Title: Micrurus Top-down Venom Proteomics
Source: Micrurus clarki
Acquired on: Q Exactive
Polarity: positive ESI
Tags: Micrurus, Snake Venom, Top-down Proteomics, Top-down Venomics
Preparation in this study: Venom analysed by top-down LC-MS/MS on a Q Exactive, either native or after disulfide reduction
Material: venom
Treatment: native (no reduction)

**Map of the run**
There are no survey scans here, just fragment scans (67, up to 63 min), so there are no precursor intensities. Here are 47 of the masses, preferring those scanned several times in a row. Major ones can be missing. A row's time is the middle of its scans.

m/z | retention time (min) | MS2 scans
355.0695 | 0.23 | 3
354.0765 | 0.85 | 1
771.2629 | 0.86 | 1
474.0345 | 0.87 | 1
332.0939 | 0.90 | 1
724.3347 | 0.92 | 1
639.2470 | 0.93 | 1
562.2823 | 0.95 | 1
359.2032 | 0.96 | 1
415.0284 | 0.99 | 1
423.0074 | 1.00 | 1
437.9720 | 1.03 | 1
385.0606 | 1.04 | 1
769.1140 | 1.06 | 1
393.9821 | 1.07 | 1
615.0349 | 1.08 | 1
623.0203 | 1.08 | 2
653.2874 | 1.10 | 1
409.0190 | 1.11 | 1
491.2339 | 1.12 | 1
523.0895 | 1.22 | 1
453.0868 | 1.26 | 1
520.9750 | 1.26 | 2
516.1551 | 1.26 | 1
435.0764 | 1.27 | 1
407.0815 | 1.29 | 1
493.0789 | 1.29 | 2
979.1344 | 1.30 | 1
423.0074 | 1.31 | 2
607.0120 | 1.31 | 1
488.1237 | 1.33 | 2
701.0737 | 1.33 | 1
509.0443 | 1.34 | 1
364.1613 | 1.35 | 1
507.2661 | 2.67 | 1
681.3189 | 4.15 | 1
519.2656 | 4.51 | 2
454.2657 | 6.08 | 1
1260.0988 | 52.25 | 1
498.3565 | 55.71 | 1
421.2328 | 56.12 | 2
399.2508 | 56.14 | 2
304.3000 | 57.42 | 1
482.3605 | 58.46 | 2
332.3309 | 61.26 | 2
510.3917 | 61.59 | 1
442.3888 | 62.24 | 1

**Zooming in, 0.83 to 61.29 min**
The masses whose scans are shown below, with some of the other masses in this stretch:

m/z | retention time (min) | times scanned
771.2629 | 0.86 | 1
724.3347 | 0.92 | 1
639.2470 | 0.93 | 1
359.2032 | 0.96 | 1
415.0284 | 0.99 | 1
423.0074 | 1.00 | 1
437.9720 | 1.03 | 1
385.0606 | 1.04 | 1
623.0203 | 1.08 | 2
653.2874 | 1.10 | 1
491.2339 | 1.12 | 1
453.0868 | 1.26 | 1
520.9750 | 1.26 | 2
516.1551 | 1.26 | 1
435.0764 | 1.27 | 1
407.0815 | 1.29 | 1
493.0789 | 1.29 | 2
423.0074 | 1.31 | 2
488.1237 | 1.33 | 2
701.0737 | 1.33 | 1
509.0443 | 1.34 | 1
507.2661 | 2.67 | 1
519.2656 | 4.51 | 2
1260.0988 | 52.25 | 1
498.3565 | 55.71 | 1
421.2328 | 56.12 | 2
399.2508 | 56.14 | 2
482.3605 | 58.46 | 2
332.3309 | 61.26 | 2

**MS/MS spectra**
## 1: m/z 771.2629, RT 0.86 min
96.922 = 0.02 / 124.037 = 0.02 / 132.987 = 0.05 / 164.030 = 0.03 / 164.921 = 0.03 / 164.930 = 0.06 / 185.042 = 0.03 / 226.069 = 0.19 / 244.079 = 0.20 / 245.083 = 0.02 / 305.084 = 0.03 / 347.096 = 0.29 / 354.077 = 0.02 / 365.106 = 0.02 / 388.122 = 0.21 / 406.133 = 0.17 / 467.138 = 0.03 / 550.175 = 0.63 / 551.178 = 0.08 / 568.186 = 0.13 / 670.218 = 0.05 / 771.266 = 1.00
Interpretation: C28H48N2NaO21+; most likely C28H48N2O21 as [M+Na]+. No structure assigned.
Peak formulas, by exact mass: 132.987: C2HN2O5+; 185.042: C6H10NaO5+; 226.069: C8H13NNaO5+; 244.079: C8H15NNaO6+; 347.096: C12H20NaO10+; 388.122: C14H23NNaO10+; 406.133: C14H25NNaO11+; 550.175: C20H33NNaO15+; 568.186: C20H35NNaO16+; 771.266: C28H48N2NaO21+ precursor
Possible structures for C28H48N2O21 [M+Na]+ (probability): CC(=O)NC1C(O)OC(CO)C(OC2OC(COC3OC(CO)C(O)C(O)C3NC(C)=O)C(O)C(OC3OC(CO)C(O)C(O)C3O)C2O)C1O 8%; alpha-Manp-(1->3)-Manp-(1->4)-GlcpNAc-(1->4)-GlcpNAc, CC(=O)NC1C(O)OC(CO)C(OC2OC(CO)C(OC3OC(CO)C(O)C(OC4OC(CO)C(O)C(O)C4O)C3O)C(O)C2NC(C)=O)C1O 7%; Glycan Man2a, CC(=O)NC1C(O)OC(CO)C(OC2OC(CO)C(OC3OC(COC4OC(CO)C(O)C(O)C4O)C(O)C(O)C3O)C(O)C2NC(C)=O)C1O 6%; CC(=O)NC1C(O)OC(CO)C(OC2OC(CO)C(O)C(OC3OC(CO)C(OC4OC(CO)C(O)C(O)C4NC(C)=O)C(O)C3O)C2O)C1O 5%; CC(=O)NC1C(O)OC(CO)C(OC2OC(CO)C(O)C(OC3OC(CO)C(O)C(O)C3NC(C)=O)C2OC2OC(CO)C(O)C(O)C2O)C1O (in silico) 5%; other 69%

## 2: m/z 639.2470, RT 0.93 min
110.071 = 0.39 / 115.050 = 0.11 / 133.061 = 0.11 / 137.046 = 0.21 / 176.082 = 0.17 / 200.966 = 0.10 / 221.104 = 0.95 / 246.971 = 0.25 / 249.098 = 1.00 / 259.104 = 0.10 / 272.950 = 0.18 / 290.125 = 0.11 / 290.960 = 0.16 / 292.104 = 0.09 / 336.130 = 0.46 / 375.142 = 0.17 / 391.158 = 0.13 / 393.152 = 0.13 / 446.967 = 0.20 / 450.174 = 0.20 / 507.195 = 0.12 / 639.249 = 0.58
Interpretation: Low-mass fragments fit 137.046 C5H5N4O+, 115.050 C4H7N2O2+, 110.071 C5H8N3+. Possible markers: 110.071 (histidine immonium).

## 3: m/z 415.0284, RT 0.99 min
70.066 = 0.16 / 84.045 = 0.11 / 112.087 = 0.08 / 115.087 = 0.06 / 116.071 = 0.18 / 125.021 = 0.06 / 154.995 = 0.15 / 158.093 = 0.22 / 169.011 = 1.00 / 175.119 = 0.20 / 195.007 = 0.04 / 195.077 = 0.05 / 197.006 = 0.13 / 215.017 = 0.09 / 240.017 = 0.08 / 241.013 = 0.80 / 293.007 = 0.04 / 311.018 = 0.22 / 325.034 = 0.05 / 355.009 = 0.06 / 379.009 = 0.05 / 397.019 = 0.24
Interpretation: Mass differences fit H2O to 397.019. Low-mass fragments fit 158.093 C6H12N3O2+, 116.071 C5H10NO2+, 115.087 C5H11N2O+, 112.087 C5H10N3+, 84.045 C4H6NO+, 70.066 C4H8N+. Possible markers: 70.066 (proline immonium).

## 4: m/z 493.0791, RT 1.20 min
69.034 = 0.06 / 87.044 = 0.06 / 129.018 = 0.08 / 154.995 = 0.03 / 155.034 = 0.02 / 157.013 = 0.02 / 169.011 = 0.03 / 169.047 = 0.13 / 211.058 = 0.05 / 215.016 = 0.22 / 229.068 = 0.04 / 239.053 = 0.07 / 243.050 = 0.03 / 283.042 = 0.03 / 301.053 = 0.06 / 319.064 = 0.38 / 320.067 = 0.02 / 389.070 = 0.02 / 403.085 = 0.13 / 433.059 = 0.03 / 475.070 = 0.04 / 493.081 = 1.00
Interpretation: C16H22NaO16+; most likely C16H22O16 as [M+Na]+. No structure assigned. Class: Carboxylic acids and derivatives.
Peak formulas, by exact mass: 69.034: C4H5O+; 87.044: C4H7O2+; 129.018: C5H5O4+; 154.995: C4H4NaO5+; 155.034: C7H7O4+; 157.013: C6H5O5+; 169.011: C5H6NaO5+; 169.047: C6H10NaO4+; 211.058: C8H12NaO5+; 215.016: C6H8NaO7+; 229.068: C8H14NaO6+; 239.053: C9H12NaO6+; 243.050: C10H11O7+; 283.042: C10H12NaO8+; 301.053: C10H14NaO9+; 319.064: C10H16NaO10+; 389.070: C13H18NaO12+; 403.085: C14H20NaO12+ (C2H2O4 lost); 433.059: C14H18NaO14+ (C2H4O2 lost); 475.070: C16H20NaO15+ (H2O lost); 493.081: C16H22NaO16+ precursor
Possible structures for C16H22O16 [M+Na]+ (probability): O=C(O)CC(O)(CC(=O)OCC(O)C(O)COC(=O)CC(O)(CC(=O)O)C(=O)O)C(=O)O (in silico) 18%; O=C(O)CC(O)(CC(=O)OCC(O)C(CO)OC(=O)CC(O)(CC(=O)O)C(=O)O)C(=O)O (in silico) 3%; other 79%

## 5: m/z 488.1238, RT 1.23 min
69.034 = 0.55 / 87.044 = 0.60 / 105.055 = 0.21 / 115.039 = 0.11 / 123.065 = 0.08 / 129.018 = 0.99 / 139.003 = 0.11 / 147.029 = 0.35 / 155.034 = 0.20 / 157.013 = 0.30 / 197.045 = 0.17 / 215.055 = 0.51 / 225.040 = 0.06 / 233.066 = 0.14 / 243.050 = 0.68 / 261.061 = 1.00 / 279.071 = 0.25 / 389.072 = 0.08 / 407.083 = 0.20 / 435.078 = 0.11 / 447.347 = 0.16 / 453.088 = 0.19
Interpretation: Comes out with scan 4, and together they fit one molecule, C16H22O16, as [M+Na]+ there and [M+NH4]+ here. That would make the ion C16H26NO16+.
Peak formulas, by exact mass: 69.034: C4H5O+; 87.044: C4H7O2+; 105.055: C4H9O3+; 115.039: C5H7O3+; 123.065: C4H11O4+; 129.018: C5H5O4+; 147.029: C5H7O5+; 155.034: C7H7O4+; 157.013: C6H5O5+; 197.045: C9H9O5+; 215.055: C9H11O6+; 225.040: C10H9O6+; 233.066: C9H13O7+; 243.050: C10H11O7+; 261.061: C10H13O8+; 279.071: C10H15O9+; 389.072: C15H17O12+; 407.083: C15H19O13+; 435.078: C16H19O14+ (2 H2O + NH3 lost); 453.088: C16H21O15+ (H2O + NH3 lost)

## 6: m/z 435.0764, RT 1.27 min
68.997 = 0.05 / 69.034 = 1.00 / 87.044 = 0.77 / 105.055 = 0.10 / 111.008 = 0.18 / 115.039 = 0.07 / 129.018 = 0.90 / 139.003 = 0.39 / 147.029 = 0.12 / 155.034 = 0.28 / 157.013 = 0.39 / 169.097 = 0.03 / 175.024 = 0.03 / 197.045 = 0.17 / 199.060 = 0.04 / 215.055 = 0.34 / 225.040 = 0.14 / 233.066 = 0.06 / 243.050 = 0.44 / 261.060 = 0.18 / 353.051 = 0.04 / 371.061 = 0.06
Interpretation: C16H19O14+; most likely C16H18O14 as [M+H]+. No structure assigned.
Peak formulas, by exact mass: 68.997: C3HO2+; 69.034: C4H5O+; 87.044: C4H7O2+; 105.055: C4H9O3+; 111.008: C5H3O3+; 115.039: C5H7O3+; 129.018: C5H5O4+; 147.029: C5H7O5+; 155.034: C7H7O4+; 157.013: C6H5O5+; 197.045: C9H9O5+; 215.055: C9H11O6+; 225.040: C10H9O6+; 233.066: C9H13O7+; 243.050: C10H11O7+; 261.060: C10H13O8+; 371.061: C15H15O11+ (CH2O2 + H2O lost)
Possible structures for C16H18O14 [M+H]+ (probability): O=C(CC1(O)CC(=O)OC1=O)OCC(O)C(O)COC(=O)CC1(O)CC(=O)OC1=O (in silico) 7%; O=C(O)CC(O)(CC(=O)OCC#CCOC(=O)CC(O)(CC(=O)O)C(=O)O)C(=O)O (in silico) 4%; other 89%

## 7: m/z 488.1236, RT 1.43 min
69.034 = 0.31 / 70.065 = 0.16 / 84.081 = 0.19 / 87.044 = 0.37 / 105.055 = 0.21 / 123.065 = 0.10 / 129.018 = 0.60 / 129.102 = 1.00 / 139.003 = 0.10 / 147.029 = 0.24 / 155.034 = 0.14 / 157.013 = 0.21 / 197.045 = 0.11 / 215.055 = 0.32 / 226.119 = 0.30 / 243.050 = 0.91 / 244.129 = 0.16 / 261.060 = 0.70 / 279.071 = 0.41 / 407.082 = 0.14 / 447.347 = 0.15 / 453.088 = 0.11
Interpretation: This mass peaks at the same time as that of scan 4, and the two masses fit one molecule, C16H22O16, as [M+Na]+ there and [M+NH4]+ here. That would make the ion C16H26NO16+.
Peak formulas, by exact mass: 69.034: C4H5O+; 87.044: C4H7O2+; 105.055: C4H9O3+; 123.065: C4H11O4+; 129.018: C5H5O4+; 147.029: C5H7O5+; 155.034: C7H7O4+; 157.013: C6H5O5+; 197.045: C9H9O5+; 215.055: C9H11O6+; 243.050: C10H11O7+; 261.060: C10H13O8+; 279.071: C10H15O9+; 407.082: C15H19O13+; 453.088: C16H21O15+ (H2O + NH3 lost)
Possible structures for C16H22O16 [M+NH4]+ (probability): O=C(O)CC(O)(CC(=O)OCC(O)C(O)COC(=O)CC(O)(CC(=O)O)C(=O)O)C(=O)O (in silico) 13%; other 87%

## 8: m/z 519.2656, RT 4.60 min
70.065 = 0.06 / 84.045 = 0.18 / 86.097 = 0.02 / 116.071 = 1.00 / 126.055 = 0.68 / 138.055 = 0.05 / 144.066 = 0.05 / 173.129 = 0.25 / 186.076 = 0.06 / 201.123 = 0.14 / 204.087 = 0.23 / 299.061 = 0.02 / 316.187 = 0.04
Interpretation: C22H39N4O10+; most likely C22H38N4O10 as [M+H]+. No structure assigned.
Peak formulas, by exact mass: 70.065: C4H8N+; 84.045: C4H6NO+; 116.071: C5H10NO2+; 126.055: C6H8NO2+; 138.055: C7H8NO2+; 144.066: C6H10NO3+; 173.129: C8H17N2O2+; 186.076: C8H12NO4+; 201.123: C9H17N2O3+; 204.087: C8H14NO5+; 316.187: C14H26N3O5+

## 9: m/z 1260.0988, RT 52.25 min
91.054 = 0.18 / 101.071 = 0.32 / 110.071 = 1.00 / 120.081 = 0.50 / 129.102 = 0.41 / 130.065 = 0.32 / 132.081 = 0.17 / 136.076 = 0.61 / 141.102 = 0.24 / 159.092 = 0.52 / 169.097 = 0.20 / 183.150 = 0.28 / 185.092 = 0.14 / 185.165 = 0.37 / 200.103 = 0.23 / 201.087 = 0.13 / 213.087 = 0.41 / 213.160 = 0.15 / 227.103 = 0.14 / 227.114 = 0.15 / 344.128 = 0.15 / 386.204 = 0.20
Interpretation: Low-mass fragments fit 169.097 C8H13N2O2+, 159.092 C10H11N2+, 141.102 C7H13N2O+, 136.076 C8H10NO+, 132.081 C9H10N+, 130.065 C9H8N+, 129.102 C6H13N2O+, 120.081 C8H10N+, 110.071 C5H8N3+, 101.071 C4H9N2O+, 91.054 C7H7+. Possible markers: 159.092 (tryptophan immonium), 136.076 (tyrosine immonium), 130.065 (indole methylene).

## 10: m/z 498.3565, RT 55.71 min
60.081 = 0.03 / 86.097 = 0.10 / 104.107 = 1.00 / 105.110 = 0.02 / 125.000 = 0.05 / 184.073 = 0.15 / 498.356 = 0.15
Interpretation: C24H53NO7P+; most likely C24H52NO7P as [M+H]+. No structure assigned. Class: Glycerophospholipids.
Peak formulas, by exact mass: 86.097: C5H12N+; 104.107: C5H14NO+; 125.000: C2H6O4P+; 184.073: C5H15NO4P+; 498.356: C24H53NO7P+ precursor

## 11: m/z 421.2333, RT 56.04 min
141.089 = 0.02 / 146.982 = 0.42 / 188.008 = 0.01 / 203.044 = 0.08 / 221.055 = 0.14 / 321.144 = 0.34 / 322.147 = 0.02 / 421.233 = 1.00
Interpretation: C18H39NaO7P+; most likely C18H39O7P as [M+Na]+. No structure assigned. Class: Organic phosphoric acids and derivatives.
Peak formulas, by exact mass: 141.089: C6H14NaO2+; 146.982: C2H5NaO4P+; 203.044: C6H13NaO4P+; 221.055: C6H15NaO5P+; 321.144: C12H27NaO6P+; 421.233: C18H39NaO7P+ precursor
Possible structures for C18H39O7P [M+Na]+ (probability): Tri(butoxyethyl)phosphate, CCCCOCCOP(=O)(OCCOCCCC)OCCOCCCC 17%; other 83%

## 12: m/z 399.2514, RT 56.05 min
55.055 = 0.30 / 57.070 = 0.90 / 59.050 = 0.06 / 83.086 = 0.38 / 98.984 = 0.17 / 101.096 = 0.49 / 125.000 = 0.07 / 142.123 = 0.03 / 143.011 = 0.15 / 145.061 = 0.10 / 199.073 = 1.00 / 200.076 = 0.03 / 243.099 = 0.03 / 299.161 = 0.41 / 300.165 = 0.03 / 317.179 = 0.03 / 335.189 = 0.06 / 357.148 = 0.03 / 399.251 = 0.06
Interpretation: Elutes with scan 11, and together they fit one molecule, C18H39O7P, as [M+Na]+ there and [M+H]+ here. [M+H]+ of C18H39O7P: Tri(butoxyethyl)phosphate, CCCCOCCOP(=O)(OCCOCCCC)OCCOCCCC.
Peak formulas, by exact mass: 55.055: C4H7+; 57.070: C4H9+ (*CCCC); 59.050: C3H7O+; 83.086: C6H11+; 98.984: H4O4P+; 101.096: C6H13O+ (*CCOCCCC); 125.000: C2H6O4P+; 143.011: C2H8O5P+; 199.073: C6H16O5P+; 299.161: C12H28O6P+ (*OP(=O)(OCCOCCCC)OCCOCCCC); 399.251: C18H40O7P+ precursor
Possible structures for C18H39O7P [M+H]+ (probability): Tri(butoxyethyl)phosphate, CCCCOCCOP(=O)(OCCOCCCC)OCCOCCCC 97%; other 3%

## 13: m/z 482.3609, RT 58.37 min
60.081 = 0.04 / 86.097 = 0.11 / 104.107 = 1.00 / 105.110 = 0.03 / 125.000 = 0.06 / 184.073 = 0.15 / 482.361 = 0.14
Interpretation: Lipid LPC O-16:0 (C24H52NO6P, [M+H]+), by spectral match. Branching and the place of the chain on the backbone are not determined.
Peak formulas, by exact mass: 60.081: C3H10N+; 86.097: C5H12N+; 104.107: C5H14NO+; 125.000: C2H6O4P+; 184.073: C5H15NO4P+; 482.361: C24H53NO6P+ precursor

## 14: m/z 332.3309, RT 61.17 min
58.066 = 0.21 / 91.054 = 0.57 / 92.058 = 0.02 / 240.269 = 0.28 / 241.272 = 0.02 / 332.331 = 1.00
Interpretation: [M]+ of C23H42N: Benzyl-dimethyl-tetradecylammonium, CCCCCCCCCCCCCC[N+](C)(C)Cc1ccccc1, or an isomer much like it.
Peak formulas, by exact mass: 58.066: C3H8N+; 91.054: C7H7+; 240.269: C16H34N+ (C7H8 lost); 332.331: C23H42N+ precursor

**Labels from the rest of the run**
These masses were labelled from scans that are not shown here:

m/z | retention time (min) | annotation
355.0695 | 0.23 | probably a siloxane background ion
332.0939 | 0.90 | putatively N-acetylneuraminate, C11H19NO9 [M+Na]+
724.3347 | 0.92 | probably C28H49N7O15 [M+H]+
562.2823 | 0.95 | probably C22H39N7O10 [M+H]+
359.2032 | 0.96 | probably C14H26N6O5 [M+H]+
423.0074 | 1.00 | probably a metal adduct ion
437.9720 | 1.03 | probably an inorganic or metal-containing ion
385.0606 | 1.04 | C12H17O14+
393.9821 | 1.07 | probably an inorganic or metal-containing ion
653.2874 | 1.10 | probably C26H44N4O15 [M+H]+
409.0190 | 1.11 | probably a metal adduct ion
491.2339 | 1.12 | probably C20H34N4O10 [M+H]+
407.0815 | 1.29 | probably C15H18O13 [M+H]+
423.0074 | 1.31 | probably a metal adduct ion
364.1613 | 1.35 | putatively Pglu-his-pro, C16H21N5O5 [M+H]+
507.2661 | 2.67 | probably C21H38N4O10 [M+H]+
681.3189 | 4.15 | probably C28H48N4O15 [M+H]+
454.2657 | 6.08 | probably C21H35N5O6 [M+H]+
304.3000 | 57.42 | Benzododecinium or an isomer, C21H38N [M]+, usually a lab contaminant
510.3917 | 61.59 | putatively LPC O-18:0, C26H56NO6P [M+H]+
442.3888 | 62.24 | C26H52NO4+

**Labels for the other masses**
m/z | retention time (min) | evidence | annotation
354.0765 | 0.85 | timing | probably [M+2Na-H]+ of the molecule that gives 332.0939 (putatively N-acetylneuraminate)
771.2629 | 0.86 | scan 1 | probably C28H48N2O21 [M+Na]+
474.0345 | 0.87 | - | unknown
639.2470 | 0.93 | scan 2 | unknown
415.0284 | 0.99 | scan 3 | unknown
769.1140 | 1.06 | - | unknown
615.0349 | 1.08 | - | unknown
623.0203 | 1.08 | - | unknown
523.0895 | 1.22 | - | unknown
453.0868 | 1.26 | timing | probably [M+H-H2O]+ of the molecule that gives 488.1237 (C16H22O16)
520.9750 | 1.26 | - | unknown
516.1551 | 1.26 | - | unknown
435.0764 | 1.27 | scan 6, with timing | probably [M+H-2H2O]+ of the molecule that gives 488.1237 (C16H22O16)
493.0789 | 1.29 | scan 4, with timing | probably [M+Na]+ of the molecule that gives 488.1237 (C16H22O16)
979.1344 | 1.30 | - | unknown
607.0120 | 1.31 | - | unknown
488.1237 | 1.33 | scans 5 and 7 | probably C16H22O16 [M+NH4]+
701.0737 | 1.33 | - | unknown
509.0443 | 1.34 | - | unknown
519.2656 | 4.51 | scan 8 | probably C22H38N4O10 [M+H]+
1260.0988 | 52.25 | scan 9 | unknown
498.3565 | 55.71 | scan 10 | probably C24H52NO7P [M+H]+
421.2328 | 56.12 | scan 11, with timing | probably [M+Na]+ of the molecule that gives 399.2508 (Tri(butoxyethyl)phosphate), usually a lab contaminant
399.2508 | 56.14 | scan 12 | Tri(butoxyethyl)phosphate, C18H39O7P [M+H]+, usually a lab contaminant
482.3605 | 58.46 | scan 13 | putatively LPC O-16:0, C24H52NO6P [M+H]+
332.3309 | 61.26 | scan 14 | Benzyl-dimethyl-tetradecylammonium or an isomer, C23H42N [M]+, usually a lab contaminant

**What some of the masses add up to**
- At 0.90 min, 2 masses probably come from one molecule, putatively N-acetylneuraminate (C11H19NO9): 332.0939 [M+Na]+ and 354.0765 [M+2Na-H]+.
- At 1.33 min, 4 masses probably come from one molecule, C16H22O16: 488.1237 [M+NH4]+, 493.0789 [M+Na]+, 453.0868 [M+H-H2O]+ and 435.0764 [M+H-2H2O]+.
- At 56.14 min, 2 masses probably come from one molecule, Tri(butoxyethyl)phosphate (C18H39O7P), usually a lab contaminant: 399.2508 [M+H]+ and 421.2328 [M+Na]+.